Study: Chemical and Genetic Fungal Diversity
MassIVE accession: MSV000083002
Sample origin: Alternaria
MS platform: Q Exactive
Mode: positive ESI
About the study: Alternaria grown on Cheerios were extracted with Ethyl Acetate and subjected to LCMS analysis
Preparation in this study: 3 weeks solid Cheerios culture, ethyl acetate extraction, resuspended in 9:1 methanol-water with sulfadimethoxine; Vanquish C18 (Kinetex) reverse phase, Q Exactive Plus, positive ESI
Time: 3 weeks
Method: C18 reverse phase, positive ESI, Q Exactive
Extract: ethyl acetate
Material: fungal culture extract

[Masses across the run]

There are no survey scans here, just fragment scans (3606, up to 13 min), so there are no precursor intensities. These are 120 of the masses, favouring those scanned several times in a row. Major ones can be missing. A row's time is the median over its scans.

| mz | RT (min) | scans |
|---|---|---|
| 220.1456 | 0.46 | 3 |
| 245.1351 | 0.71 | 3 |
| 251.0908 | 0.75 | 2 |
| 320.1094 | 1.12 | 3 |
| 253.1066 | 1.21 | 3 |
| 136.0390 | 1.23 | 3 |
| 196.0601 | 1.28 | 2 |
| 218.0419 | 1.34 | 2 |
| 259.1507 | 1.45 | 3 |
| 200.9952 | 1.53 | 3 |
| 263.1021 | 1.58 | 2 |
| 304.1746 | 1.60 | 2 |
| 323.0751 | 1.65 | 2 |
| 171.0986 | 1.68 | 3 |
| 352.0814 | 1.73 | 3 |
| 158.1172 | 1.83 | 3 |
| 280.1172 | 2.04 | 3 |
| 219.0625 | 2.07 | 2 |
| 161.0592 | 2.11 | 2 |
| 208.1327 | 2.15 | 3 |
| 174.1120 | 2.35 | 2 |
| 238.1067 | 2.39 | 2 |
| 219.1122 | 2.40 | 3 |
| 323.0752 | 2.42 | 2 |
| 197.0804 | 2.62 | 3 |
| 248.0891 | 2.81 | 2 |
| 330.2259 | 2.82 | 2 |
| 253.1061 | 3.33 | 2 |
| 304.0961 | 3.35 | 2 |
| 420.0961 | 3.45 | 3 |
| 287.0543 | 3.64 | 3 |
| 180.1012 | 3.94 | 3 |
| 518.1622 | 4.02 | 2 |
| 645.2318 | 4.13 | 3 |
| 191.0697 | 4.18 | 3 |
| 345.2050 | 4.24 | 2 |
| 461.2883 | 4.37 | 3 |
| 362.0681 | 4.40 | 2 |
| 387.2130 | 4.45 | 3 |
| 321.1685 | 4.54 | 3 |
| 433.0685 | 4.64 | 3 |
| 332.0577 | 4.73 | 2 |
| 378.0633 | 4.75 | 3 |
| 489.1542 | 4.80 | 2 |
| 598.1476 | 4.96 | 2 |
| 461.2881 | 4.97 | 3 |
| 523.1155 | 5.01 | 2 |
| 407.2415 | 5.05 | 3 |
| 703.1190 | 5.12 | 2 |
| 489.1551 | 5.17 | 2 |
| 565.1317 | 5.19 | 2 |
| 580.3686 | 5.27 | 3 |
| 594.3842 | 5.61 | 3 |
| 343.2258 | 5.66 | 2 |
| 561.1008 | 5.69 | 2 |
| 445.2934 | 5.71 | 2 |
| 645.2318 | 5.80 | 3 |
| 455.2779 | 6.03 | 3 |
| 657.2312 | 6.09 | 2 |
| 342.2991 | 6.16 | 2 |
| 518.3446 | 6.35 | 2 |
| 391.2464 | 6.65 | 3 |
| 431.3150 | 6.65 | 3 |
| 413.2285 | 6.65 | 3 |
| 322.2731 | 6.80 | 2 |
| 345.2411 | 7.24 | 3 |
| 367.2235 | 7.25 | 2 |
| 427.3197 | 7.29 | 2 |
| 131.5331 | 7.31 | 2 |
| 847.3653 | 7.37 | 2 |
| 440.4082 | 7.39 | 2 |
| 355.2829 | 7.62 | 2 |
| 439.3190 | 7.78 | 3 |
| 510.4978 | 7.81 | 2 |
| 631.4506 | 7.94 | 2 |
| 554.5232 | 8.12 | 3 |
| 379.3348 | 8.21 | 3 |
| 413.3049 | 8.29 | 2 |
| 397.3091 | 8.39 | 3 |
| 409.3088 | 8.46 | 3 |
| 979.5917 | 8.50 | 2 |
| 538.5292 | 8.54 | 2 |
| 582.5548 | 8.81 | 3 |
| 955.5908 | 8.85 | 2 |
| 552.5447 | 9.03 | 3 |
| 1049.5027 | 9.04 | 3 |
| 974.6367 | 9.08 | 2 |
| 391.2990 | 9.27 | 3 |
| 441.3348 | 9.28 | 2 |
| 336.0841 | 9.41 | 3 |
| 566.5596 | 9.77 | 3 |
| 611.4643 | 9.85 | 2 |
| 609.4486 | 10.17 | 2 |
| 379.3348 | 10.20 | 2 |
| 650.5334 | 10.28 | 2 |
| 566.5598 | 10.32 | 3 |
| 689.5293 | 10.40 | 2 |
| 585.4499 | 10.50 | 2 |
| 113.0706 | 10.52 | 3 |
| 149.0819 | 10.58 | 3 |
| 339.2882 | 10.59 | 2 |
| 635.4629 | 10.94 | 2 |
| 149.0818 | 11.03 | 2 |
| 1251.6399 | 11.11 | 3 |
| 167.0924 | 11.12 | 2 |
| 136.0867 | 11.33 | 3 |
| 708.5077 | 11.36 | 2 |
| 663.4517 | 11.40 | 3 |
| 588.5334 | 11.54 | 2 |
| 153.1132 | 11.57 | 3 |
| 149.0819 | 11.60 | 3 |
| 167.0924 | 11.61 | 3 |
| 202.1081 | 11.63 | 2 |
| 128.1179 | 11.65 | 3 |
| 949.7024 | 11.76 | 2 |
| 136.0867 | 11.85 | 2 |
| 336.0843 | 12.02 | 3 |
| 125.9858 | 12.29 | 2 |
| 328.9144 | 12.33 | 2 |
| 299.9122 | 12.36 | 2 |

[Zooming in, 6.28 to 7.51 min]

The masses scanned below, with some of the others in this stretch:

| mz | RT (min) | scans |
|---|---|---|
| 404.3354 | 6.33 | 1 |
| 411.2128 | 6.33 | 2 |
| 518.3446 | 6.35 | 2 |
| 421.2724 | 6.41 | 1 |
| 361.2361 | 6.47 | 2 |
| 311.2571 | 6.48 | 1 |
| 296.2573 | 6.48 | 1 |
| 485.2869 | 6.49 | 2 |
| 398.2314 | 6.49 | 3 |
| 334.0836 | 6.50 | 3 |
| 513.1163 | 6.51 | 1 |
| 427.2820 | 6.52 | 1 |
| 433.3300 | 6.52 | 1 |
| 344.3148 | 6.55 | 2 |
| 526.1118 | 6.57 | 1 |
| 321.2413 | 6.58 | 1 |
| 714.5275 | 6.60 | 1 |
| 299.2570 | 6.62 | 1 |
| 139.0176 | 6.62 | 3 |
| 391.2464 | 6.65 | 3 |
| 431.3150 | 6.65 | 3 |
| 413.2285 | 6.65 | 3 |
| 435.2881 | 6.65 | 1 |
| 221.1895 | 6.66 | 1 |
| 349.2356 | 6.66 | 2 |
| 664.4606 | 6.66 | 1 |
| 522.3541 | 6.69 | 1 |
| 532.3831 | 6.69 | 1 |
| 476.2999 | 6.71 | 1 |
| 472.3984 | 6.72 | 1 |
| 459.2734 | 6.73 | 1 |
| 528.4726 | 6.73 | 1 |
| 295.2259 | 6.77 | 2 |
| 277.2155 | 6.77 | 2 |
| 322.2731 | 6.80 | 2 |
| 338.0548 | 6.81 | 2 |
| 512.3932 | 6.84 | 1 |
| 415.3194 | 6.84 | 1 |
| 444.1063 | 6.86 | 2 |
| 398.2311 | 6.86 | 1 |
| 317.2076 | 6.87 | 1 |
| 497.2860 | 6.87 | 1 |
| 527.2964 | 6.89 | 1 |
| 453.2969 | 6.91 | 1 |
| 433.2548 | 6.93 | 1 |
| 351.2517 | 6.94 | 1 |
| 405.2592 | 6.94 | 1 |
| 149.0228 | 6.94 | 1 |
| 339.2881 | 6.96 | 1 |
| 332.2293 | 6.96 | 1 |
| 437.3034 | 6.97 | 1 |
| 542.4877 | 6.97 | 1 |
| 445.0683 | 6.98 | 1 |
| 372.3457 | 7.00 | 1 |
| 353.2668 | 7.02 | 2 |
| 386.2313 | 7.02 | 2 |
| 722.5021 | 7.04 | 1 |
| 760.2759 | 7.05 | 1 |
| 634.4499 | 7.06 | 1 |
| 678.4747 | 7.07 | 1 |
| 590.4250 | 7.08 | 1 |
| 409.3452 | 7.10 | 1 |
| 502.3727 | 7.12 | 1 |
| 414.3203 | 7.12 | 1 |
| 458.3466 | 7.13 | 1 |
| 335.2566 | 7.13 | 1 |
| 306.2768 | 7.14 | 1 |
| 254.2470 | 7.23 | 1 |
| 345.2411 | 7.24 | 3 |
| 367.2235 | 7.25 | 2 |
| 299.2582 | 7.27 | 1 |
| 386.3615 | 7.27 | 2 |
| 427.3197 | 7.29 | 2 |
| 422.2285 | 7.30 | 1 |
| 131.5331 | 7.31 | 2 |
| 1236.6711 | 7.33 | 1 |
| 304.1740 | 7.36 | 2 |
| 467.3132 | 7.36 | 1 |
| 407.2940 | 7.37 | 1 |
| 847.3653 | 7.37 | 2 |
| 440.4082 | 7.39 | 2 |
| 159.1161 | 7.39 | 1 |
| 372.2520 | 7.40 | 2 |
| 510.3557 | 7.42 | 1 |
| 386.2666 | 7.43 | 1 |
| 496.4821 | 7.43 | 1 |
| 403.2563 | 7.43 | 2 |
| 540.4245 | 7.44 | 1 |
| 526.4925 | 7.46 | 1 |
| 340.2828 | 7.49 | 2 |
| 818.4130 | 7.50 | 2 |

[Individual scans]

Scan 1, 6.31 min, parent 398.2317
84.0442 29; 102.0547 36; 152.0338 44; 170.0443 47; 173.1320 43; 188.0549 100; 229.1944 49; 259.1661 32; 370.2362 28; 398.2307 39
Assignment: C24H32NO4+; most likely C24H31NO4 as [M+H]+. No structure assigned. Class: Pyrrolines.
Peaks:
- m/z 84.0442 C4H6NO+
- m/z 102.0547 C4H8NO2+
- m/z 152.0338 C7H6NO3+
- m/z 170.0443 C7H8NO4+
- m/z 173.1320 C13H17+
- m/z 229.1944 C17H25+
- m/z 370.2362 C23H32NO3+ (CO lost)
- m/z 398.2307 precursor
Structure candidates for C24H31NO4 [M+H]+, most likely first:
- Altercrasin E, CC=CC1C=C2C=CC3CC(C)CCC3C2(C)C(=O)C12C(=O)NC(C(C)O)C2=O: 15%
- CC=CC=CC1C=CC2CC(C)C=CC2C1(C)C(O)=C1C(=O)NC(C(C)O)C1=O (in silico): 10%
- something else: 75%

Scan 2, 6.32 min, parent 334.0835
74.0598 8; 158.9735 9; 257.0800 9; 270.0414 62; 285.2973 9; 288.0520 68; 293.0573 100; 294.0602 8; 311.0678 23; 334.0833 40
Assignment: Fragments with one fitting formula: 74.0598 C3H8NO+. Formula: undetermined. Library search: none.

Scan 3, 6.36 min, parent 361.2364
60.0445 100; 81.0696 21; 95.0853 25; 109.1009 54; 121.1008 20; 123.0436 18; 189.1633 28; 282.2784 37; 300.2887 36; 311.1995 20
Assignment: C22H33O4+; most likely C22H32O4 as [M+H]+. No structure assigned.
Peaks:
- m/z 81.0696 C6H9+
- m/z 95.0853 C7H11+
- m/z 109.1009 C8H13+
- m/z 121.1008 C9H13+
- m/z 123.0436 C7H7O2+
- m/z 189.1633 C14H21+
- m/z 311.1995 C21H27O2+
Structure candidates for C22H32O4 [M+H]+, most likely first:
- Guignardone Y, COC1CC(O)C2=C(CC3C(C(C)=CCC=C(C)C)CCC3(C)O2)C1=O: 17%
- something else: 83%

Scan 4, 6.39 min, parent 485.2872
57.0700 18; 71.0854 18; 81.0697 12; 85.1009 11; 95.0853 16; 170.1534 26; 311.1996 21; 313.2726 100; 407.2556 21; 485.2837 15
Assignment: A weak lead: LPG 16:0, C22H45O9P, [M+H]+.
Peaks:
- m/z 57.0700 C4H9+
- m/z 71.0854 C5H11+
- m/z 81.0697 C6H9+
- m/z 85.1009 C6H13+
- m/z 95.0853 C7H11+
- m/z 313.2726 C19H37O3+
- m/z 407.2556 C20H40O6P+ (C2H6O3 lost)
- m/z 485.2837 precursor

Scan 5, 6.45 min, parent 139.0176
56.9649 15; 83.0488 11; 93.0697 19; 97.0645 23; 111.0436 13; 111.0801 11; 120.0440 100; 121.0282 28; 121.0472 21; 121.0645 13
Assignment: Likely calcium adduct ion: CaC4H7N2O+. A better scan would help confirm this.

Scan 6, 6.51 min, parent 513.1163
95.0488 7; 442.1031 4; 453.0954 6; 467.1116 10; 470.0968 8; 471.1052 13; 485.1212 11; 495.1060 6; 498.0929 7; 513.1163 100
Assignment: The ion is C29H21O9+.
Peaks:
- m/z 95.0488 C6H7O+
- m/z 442.1031 C26H18O7+•
- m/z 453.0954 C27H17O7+ (C2H4O2 lost)
- m/z 467.1116 C28H19O7+ (CH2O2 lost)
- m/z 470.0968 C27H18O8+•
- m/z 471.1052 C27H19O8+ (C2H2O lost)
- m/z 485.1212 C28H21O8+ (CO lost)
- m/z 495.1060 C29H19O8+ (H2O lost)
- m/z 498.0929 C28H18O9+•
- m/z 513.1163 precursor

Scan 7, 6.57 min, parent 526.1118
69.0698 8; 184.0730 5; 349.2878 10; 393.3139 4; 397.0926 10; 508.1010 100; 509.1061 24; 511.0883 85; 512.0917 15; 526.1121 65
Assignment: The ion is C29H20NO9+.
Peaks:
- m/z 397.0926 C24H15NO5+•
- m/z 508.1010 C29H18NO8+ (H2O lost)
- m/z 511.0883 C28H17NO9+•
- m/z 526.1121 precursor

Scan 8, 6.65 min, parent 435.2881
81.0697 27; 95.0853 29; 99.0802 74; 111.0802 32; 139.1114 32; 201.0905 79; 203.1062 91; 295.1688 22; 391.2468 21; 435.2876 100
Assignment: The ion is C29H39O3+. Another ion of the same compound would help confirm this.
Peaks:
- m/z 81.0697 C6H9+
- m/z 95.0853 C7H11+
- m/z 99.0802 C6H11O+
- m/z 111.0802 C7H11O+
- m/z 139.1114 C9H15O+
- m/z 201.0905 C13H13O2+
- m/z 203.1062 C13H15O2+
- m/z 295.1688 C20H23O2+
- m/z 435.2876 precursor

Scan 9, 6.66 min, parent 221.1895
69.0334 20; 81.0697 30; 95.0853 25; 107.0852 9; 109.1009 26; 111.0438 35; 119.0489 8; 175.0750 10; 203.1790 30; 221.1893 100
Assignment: The ion is C15H25O+.
Peaks:
- m/z 69.0334 C4H5O+
- m/z 81.0697 C6H9+
- m/z 95.0853 C7H11+
- m/z 107.0852 C8H11+
- m/z 109.1009 C8H13+
- m/z 203.1790 C15H23+ (H2O lost)
- m/z 221.1893 precursor

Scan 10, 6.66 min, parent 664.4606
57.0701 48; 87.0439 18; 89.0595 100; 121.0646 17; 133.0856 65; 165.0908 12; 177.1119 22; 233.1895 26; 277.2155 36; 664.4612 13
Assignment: The ion is C34H66NO11+.
Peaks:
- m/z 57.0701 C4H9+
- m/z 87.0439 C4H7O2+
- m/z 89.0595 C4H9O2+
- m/z 121.0646 C8H9O+
- m/z 133.0856 C6H13O3+
- m/z 165.0908 C10H13O2+
- m/z 177.1119 C8H17O4+
- m/z 233.1895 C16H25O+
- m/z 277.2155 C18H29O2+
- m/z 664.4612 precursor

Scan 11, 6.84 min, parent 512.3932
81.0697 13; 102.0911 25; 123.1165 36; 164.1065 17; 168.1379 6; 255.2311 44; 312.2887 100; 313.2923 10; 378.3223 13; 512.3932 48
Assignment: C29H54NO6+; most likely C29H53NO6 as [M+H]+. No structure assigned.
Peaks:
- m/z 81.0697 C6H9+
- m/z 102.0911 C5H12NO+
- m/z 123.1165 C9H15+
- m/z 164.1065 C10H14NO+
- m/z 168.1379 C10H18NO+
- m/z 255.2311 C16H31O2+
- m/z 312.2887 C19H38NO2+
- m/z 512.3932 precursor
Structure candidates for C29H53NO6 [M+H]+, most likely first:
- CCCCCCCCCCCCCC(=O)OCCN1C(C)(C)CC(OC(=O)CCC(=O)O)CC1(C)C (in silico): 17%
- something else: 83%

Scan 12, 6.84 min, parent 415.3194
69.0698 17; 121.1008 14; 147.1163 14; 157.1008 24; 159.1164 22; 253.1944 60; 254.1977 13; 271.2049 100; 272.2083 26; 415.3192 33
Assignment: Likely diosgenin, CC1CCC2(OC1)OC1CC3C4CC=C5CC(O)CCC5(C)C4CCC3(C)C1C2C or a close isomer (C27H42O3, [M+H]+).
Peaks:
- m/z 69.0698 C5H9+
- m/z 121.1008 C9H13+
- m/z 147.1163 C11H15+
- m/z 157.1008 C12H13+
- m/z 159.1164 C12H15+
- m/z 253.1944 C19H25+
- m/z 271.2049 C19H27O+
- m/z 415.3192 precursor
Structure candidates for C27H42O3 [M+H]+, most likely first:
- diosgenin, CC1CCC2(OC1)OC1CC3C4CC=C5CC(O)CCC5(C)C4CCC3(C)C1C2C: 22%
- CC1CCC2(OC1)OC1CC3C4CC(O)C5CC=CCC5(C)C4CCC3(C)C1C2C: 7%
- Pseudodiosgenin, CC1=C(CCC(C)CO)OC2CC3C4CC=C5CC(O)CCC5(C)C4CCC3(C)C12: 4%
- something else: 67%

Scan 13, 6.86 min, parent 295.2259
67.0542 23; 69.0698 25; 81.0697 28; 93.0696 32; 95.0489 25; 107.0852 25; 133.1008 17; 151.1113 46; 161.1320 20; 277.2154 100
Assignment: A weak lead: FA 18:3;O, C18H30O3, [M+H]+.
Peaks:
- m/z 67.0542 C5H7+
- m/z 69.0698 C5H9+
- m/z 81.0697 C6H9+
- m/z 93.0696 C7H9+
- m/z 95.0489 C6H7O+
- m/z 107.0852 C8H11+
- m/z 133.1008 C10H13+
- m/z 151.1113 C10H15O+
- m/z 161.1320 C12H17+
- m/z 277.2154 C18H29O2+ (H2O lost)

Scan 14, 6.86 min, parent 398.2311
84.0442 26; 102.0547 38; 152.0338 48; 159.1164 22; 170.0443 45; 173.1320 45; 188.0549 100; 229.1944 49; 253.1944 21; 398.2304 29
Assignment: C24H32NO4+; most likely C24H31NO4 as [M+H]+. No structure assigned. Class: Pyrrolines.
Peaks:
- m/z 84.0442 C4H6NO+
- m/z 102.0547 C4H8NO2+
- m/z 152.0338 C7H6NO3+
- m/z 159.1164 C12H15+
- m/z 170.0443 C7H8NO4+
- m/z 173.1320 C13H17+
- m/z 229.1944 C17H25+
- m/z 253.1944 C19H25+
- m/z 398.2304 precursor
Structure candidates for C24H31NO4 [M+H]+, most likely first:
- Altercrasin E, CC=CC1C=C2C=CC3CC(C)CCC3C2(C)C(=O)C12C(=O)NC(C(C)O)C2=O: 15%
- CC=CC=CC1C=CC2CC(C)C=CC2C1(C)C(O)=C1C(=O)NC(C(C)O)C1=O (in silico): 10%
- something else: 75%

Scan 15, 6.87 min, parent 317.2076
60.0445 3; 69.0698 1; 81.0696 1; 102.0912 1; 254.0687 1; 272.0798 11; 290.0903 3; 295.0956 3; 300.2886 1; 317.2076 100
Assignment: Tentative composition C18H30NaO3+. A better scan would help confirm this.

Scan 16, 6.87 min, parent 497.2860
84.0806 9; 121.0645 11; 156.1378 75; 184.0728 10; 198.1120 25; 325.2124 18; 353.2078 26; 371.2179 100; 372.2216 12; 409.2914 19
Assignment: Fragments with one fitting formula: 156.1378 C9H18NO+, 121.0645 C8H9O+, 84.0806 C5H10N+. Formula: undetermined. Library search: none.

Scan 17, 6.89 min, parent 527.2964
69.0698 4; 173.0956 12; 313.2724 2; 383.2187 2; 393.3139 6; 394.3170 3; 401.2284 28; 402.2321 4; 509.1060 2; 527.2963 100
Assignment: Tentative composition C29H44NaO7+. Another ion of the same compound would help confirm this.
Peaks:
- m/z 69.0698 C5H9+
- m/z 173.0956 C12H13O+
- m/z 313.2724 C19H37O3+
- m/z 383.2187 C22H32NaO4+
- m/z 401.2284 C22H34NaO5+
- m/z 527.2963 precursor

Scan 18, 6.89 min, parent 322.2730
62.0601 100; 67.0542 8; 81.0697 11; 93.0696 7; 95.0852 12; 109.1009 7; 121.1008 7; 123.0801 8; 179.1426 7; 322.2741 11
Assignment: A weak lead: NAE 18:3, C20H35NO2, [M+H]+.
Peaks:
- m/z 62.0601 C2H8NO+
- m/z 67.0542 C5H7+
- m/z 81.0697 C6H9+
- m/z 93.0696 C7H9+
- m/z 95.0852 C7H11+
- m/z 109.1009 C8H13+
- m/z 121.1008 C9H13+
- m/z 123.0801 C8H11O+
- m/z 179.1426 C12H19O+
- m/z 322.2741 precursor

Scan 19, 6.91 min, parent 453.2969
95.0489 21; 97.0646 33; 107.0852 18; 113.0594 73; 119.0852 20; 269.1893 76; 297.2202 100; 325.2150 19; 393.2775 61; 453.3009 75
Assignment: Tentative composition C29H41O4+. A better scan would help confirm this.
Peaks:
- m/z 95.0489 C6H7O+
- m/z 97.0646 C6H9O+
- m/z 107.0852 C8H11+
- m/z 113.0594 C6H9O2+
- m/z 119.0852 C9H11+
- m/z 269.1893 C19H25O+
- m/z 297.2202 C21H29O+
- m/z 325.2150 C22H29O2+
- m/z 393.2775 C27H37O2+ (C2H4O2 lost)
- m/z 453.3009 precursor

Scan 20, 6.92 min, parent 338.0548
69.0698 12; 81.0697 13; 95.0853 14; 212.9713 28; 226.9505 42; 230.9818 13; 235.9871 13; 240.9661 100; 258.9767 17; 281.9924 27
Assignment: Reads as inorganic or metal-containing ion.

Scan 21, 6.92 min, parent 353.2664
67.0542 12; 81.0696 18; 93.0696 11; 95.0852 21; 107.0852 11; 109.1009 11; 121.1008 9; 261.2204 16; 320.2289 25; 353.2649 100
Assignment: Fragments with one fitting formula: 121.1008 C9H13+, 109.1009 C8H13+, 107.0852 C8H11+, 95.0852 C7H11+, 93.0696 C7H9+, 81.0696 C6H9+, 67.0542 C5H7+. Formula: undetermined. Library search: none.

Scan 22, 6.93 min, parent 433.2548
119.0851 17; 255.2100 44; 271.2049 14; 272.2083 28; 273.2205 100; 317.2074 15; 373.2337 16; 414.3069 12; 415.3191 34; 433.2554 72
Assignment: C23H38NaO6+; most likely C23H38O6 as [M+Na]+. No structure assigned.
Peaks:
- m/z 119.0851 C9H11+
- m/z 255.2100 C19H27+
- m/z 271.2049 C19H27O+
- m/z 273.2205 C19H29O+
- m/z 317.2074 C18H30NaO3+
- m/z 373.2337 C21H34NaO4+ (C2H4O2 lost)
- m/z 433.2554 precursor

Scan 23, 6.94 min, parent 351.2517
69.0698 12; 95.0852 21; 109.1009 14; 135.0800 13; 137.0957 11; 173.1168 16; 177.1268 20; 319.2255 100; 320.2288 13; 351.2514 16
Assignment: C21H35O4+; most likely C21H34O4 as [M+H]+. No structure assigned.
Peaks:
- m/z 69.0698 C5H9+
- m/z 95.0852 C7H11+
- m/z 109.1009 C8H13+
- m/z 135.0800 C9H11O+
- m/z 137.0957 C9H13O+
- m/z 173.1168 C9H17O3+
- m/z 177.1268 C12H17O+
- m/z 319.2255 C20H31O3+ (CH4O lost)
- m/z 351.2514 precursor

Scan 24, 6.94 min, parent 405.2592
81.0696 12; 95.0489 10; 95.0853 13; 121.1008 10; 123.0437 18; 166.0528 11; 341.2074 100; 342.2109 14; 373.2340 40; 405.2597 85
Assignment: C22H38NaO5+; most likely C22H38O5 as [M+Na]+. No structure assigned.
Peaks:
- m/z 81.0696 C6H9+
- m/z 95.0489 C6H7O+
- m/z 95.0853 C7H11+
- m/z 121.1008 C9H13+
- m/z 123.0437 C7H7O2+
- m/z 373.2340 C21H34NaO4+ (CH4O lost)
- m/z 405.2597 precursor
Structure candidates for C22H38O5 [M+Na]+, most likely first:
- CCCCCC(C=CC1C(OC)CC(=O)C1CCCCCCC(=O)O)OC: 12%
- something else: 88%

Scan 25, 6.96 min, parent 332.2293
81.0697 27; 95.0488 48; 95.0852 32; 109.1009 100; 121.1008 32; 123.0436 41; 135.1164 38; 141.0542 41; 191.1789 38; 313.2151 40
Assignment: Fragments with one fitting formula: 135.1164 C10H15+, 123.0436 C7H7O2+, 121.1008 C9H13+, 109.1009 C8H13+, 95.0852 C7H11+, 95.0488 C6H7O+, 81.0697 C6H9+. Formula: undetermined. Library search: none.

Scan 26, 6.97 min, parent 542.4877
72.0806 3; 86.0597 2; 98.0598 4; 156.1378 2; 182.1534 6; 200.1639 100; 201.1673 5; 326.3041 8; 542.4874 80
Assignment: Tentative composition C31H64N3O4+.
Peaks:
- m/z 182.1534 C11H20NO+
- m/z 200.1639 C11H22NO2+
- m/z 326.3041 C20H40NO2+
- m/z 542.4874 precursor

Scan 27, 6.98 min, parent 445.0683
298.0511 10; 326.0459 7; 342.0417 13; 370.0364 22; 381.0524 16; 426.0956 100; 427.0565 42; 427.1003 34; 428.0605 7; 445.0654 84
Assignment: Losses from the precursor: CH2O2 + H2O to 381.0524, C2H5NO2 to 370.0364. Formula: undetermined. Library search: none.

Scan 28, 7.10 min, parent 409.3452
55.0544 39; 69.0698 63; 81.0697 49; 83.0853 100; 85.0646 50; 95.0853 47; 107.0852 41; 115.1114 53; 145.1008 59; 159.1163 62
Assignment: C29H45O+; most likely C29H48O3 as [M+H-2H2O]+. No structure assigned. Class: Steroids and steroid derivatives.
Peaks:
- m/z 55.0544 C4H7+
- m/z 69.0698 C5H9+
- m/z 81.0697 C6H9+
- m/z 83.0853 C6H11+
- m/z 85.0646 C5H9O+
- m/z 95.0853 C7H11+
- m/z 107.0852 C8H11+
- m/z 115.1114 C7H15O+
- m/z 145.1008 C11H13+
- m/z 159.1163 C12H15+

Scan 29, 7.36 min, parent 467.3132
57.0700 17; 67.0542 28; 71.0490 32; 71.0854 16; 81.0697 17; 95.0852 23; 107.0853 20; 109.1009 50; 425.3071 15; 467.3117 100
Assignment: Tentative composition C28H44NaO4+.
Peaks:
- m/z 57.0700 C4H9+
- m/z 67.0542 C5H7+
- m/z 71.0490 C4H7O+
- m/z 71.0854 C5H11+
- m/z 81.0697 C6H9+
- m/z 95.0852 C7H11+
- m/z 107.0853 C8H11+
- m/z 109.1009 C8H13+
- m/z 467.3117 precursor
Structure candidates for C28H44O4 [M+Na]+, most likely first:
- 3beta,5alpha,9alpha-trihydroxyergosta-7,22-dien-6-one, CC(C)C(C)C=CC(C)C1CCC2C3=CC(=O)C4(O)CC(O)CCC4(C)C3(O)CCC21C: 11%
- something else: 89%

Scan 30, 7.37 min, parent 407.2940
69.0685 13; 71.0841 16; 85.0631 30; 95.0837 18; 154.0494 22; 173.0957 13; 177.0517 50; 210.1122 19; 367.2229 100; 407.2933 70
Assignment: Fragments with one fitting formula: 154.0494 C7H8NO3+. Formula: undetermined. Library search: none.

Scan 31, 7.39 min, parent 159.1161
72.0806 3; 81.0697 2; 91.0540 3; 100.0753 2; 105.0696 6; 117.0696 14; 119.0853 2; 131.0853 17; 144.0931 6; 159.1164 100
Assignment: The ion is C12H15+.
Peaks:
- m/z 81.0697 C6H9+ (C6H6 lost)
- m/z 91.0540 C7H7+ (C5H8 lost)
- m/z 105.0696 C8H9+ (C4H6 lost)
- m/z 117.0696 C9H9+ (C3H6 lost)
- m/z 119.0853 C9H11+ (C3H4 lost)
- m/z 131.0853 C10H11+ (C2H4 lost)
- m/z 144.0931 C11H12+•
- m/z 159.1164 precursor

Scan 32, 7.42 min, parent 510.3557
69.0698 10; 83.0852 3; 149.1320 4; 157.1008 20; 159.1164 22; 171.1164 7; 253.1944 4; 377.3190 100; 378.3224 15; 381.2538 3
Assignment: Tentative composition C32H48NO4+.
Peaks:
- m/z 69.0698 C5H9+
- m/z 157.1008 C12H13+
- m/z 159.1164 C12H15+
- m/z 171.1164 C13H15+
- m/z 377.3190 C28H41+

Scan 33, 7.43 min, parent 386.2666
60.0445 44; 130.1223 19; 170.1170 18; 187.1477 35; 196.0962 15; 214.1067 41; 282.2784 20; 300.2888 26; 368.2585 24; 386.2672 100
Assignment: C24H36NO3+; most likely C24H35NO3 as [M+H]+. No structure assigned. A better scan would help confirm this.
Peaks:
- m/z 60.0445 C2H6NO+
- m/z 130.1223 C7H16NO+
- m/z 170.1170 C9H16NO2+
- m/z 187.1477 C14H19+
- m/z 196.0962 C10H14NO3+
- m/z 368.2585 C24H34NO2+ (H2O lost)
- m/z 386.2672 precursor

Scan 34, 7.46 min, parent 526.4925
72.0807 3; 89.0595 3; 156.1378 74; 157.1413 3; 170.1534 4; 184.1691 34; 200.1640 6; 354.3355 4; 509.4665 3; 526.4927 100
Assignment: Tentative composition C31H64N3O3+. A better scan would help confirm this.
Peaks:
- m/z 156.1378 C9H18NO+
- m/z 170.1534 C10H20NO+
- m/z 184.1691 C11H22NO+
- m/z 200.1640 C11H22NO2+
- m/z 354.3355 C22H44NO2+
- m/z 509.4665 C31H61N2O3+ (NH3 lost)
- m/z 526.4927 precursor

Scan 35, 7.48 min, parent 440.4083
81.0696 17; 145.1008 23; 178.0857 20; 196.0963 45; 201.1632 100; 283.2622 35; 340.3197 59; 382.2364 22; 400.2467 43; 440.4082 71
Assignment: Tentative composition C27H54NO3+.
Peaks:
- m/z 81.0696 C6H9+
- m/z 145.1008 C11H13+
- m/z 201.1632 C15H21+
- m/z 283.2622 C18H35O2+
- m/z 340.3197 C21H42NO2+
- m/z 440.4082 precursor
Structure candidates for C27H53NO3 [M+H]+, most likely first:
- CCCCCCCCCCCCCCCC(=O)OCCN1C(C)(C)CC(O)CC1(C)C (in silico): 14%
- something else: 86%

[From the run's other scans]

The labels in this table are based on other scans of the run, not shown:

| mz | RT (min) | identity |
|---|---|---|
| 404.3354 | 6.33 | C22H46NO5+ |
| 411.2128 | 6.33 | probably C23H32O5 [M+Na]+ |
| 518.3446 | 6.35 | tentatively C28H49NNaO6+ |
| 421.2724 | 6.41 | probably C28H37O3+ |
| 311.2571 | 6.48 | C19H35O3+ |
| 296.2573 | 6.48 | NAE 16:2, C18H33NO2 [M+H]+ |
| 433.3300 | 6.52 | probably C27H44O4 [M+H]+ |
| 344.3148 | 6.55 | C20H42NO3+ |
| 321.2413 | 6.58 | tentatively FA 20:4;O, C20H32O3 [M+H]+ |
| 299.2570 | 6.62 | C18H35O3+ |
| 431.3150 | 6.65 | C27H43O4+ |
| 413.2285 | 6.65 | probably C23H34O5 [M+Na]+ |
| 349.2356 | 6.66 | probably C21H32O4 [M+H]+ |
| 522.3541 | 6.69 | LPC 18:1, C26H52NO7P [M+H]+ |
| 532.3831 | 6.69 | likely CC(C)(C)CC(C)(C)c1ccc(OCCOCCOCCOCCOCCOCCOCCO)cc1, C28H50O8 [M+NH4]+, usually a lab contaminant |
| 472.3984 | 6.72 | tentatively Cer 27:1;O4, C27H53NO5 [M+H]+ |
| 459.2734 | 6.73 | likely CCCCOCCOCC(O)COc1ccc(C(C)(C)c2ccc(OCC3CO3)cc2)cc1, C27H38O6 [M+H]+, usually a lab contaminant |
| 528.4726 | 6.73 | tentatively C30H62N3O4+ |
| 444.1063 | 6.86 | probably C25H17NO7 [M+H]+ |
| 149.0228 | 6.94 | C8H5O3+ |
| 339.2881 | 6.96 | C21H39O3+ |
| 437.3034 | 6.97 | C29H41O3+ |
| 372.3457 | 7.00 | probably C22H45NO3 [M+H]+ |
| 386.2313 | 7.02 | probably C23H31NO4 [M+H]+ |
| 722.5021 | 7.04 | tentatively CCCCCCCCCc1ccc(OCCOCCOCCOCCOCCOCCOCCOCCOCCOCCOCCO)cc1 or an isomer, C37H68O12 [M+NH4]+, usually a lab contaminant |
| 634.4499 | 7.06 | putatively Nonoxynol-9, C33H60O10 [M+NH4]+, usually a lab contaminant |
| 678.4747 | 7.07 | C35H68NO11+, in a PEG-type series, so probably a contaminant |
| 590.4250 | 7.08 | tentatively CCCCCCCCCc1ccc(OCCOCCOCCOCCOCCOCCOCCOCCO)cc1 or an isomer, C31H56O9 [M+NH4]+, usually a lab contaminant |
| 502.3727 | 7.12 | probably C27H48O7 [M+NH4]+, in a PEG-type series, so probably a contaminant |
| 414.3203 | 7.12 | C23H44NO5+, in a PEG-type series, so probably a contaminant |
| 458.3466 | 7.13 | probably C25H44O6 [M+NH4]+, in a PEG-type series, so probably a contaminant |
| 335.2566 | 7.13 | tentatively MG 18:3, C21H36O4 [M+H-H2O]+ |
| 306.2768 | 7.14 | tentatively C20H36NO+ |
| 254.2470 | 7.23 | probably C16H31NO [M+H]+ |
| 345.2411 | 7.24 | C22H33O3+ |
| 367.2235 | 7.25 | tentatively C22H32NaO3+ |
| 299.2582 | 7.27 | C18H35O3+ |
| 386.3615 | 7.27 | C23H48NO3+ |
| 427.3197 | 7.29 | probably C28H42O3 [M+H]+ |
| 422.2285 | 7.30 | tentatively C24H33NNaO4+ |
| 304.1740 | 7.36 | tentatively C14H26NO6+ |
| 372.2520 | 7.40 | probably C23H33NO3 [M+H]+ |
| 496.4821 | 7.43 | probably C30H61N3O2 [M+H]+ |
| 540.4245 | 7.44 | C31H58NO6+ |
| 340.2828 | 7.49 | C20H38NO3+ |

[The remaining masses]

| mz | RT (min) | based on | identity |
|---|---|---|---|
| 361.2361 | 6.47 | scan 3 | probably C22H32O4 [M+H]+ |
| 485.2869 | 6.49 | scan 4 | tentatively LPG 16:0, C22H45O9P [M+H]+ |
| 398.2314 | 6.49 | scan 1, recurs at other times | probably C24H31NO4 [M+H]+ (perhaps background, or a peak's tail) |
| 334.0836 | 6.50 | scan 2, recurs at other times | no label (perhaps background, or a peak's tail) |
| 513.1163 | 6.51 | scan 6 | C29H21O9+ |
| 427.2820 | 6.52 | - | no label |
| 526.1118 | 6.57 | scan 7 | C29H20NO9+ |
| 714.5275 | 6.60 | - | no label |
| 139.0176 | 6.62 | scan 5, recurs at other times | probably a calcium adduct ion (perhaps background, or a peak's tail) |
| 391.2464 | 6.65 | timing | probably [M+H]+ of the molecule that gives 413.2285 (C23H34O5) |
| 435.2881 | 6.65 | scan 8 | probably C29H39O3+ |
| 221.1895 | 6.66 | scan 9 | C15H25O+ |
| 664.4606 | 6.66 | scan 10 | C34H66NO11+ |
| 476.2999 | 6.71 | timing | probably [M+NH4]+ of the molecule that gives 459.2734 (C27H38O6), usually a lab contaminant |
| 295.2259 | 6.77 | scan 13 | tentatively FA 18:3;O, C18H30O3 [M+H]+ |
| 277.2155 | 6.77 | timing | probably [M+H-H2O]+ of the molecule that gives 295.2259 (tentatively FA 18:3;O) |
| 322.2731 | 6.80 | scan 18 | tentatively NAE 18:3, C20H35NO2 [M+H]+ |
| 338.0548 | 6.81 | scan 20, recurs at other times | probably an inorganic or metal-containing ion (perhaps background, or a peak's tail) |
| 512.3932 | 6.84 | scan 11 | probably C29H53NO6 [M+H]+ |
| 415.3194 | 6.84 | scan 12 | likely diosgenin or an isomer, C27H42O3 [M+H]+ |
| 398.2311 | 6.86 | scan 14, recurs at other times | probably C24H31NO4 [M+H]+ (perhaps background, or a peak's tail) |
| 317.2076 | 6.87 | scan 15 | tentatively C18H30NaO3+ |
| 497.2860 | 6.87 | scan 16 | no label |
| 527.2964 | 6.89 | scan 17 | tentatively C29H44NaO7+ |
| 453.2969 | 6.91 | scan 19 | tentatively C29H41O4+ |
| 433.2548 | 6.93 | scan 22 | probably C23H38O6 [M+Na]+ |
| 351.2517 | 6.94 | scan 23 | probably C21H34O4 [M+H]+ |
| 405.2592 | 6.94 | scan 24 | probably C22H38O5 [M+Na]+ |
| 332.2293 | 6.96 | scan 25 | no label |
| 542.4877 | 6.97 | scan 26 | tentatively C31H64N3O4+ |
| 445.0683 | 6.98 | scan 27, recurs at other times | no label (perhaps background, or a peak's tail) |
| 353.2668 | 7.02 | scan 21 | no label |
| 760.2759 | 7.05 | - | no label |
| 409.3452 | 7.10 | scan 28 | probably C29H48O3 [M+H-2H2O]+ |
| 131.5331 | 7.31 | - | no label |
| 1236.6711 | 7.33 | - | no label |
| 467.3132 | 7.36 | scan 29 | tentatively C28H44NaO4+ |
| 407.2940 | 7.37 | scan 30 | no label |
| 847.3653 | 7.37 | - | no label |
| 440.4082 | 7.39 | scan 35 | tentatively C27H54NO3+ |
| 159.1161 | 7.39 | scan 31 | C12H15+ |
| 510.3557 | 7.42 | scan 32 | tentatively C32H48NO4+ |
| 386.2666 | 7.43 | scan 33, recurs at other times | probably C24H35NO3 [M+H]+ (perhaps background, or a peak's tail) |
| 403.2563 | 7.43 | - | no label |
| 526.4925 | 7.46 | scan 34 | tentatively C31H64N3O3+ |
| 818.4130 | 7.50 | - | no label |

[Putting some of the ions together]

- At 6.65 min, 2 masses probably come from one molecule, C23H34O5: 413.2285 [M+Na]+ and 391.2464 [M+H]+.
- At 6.73 min, 2 masses probably come from one molecule, likely CCCCOCCOCC(O)COc1ccc(C(C)(C)c2ccc(OCC3CO3)cc2)cc1 (C27H38O6), usually a lab contaminant: 459.2734 [M+H]+ and 476.2999 [M+NH4]+.
- At 6.77 min, 2 masses probably come from one molecule, tentatively FA 18:3;O (C18H30O3): 295.2259 [M+H]+ and 277.2155 [M+H-H2O]+.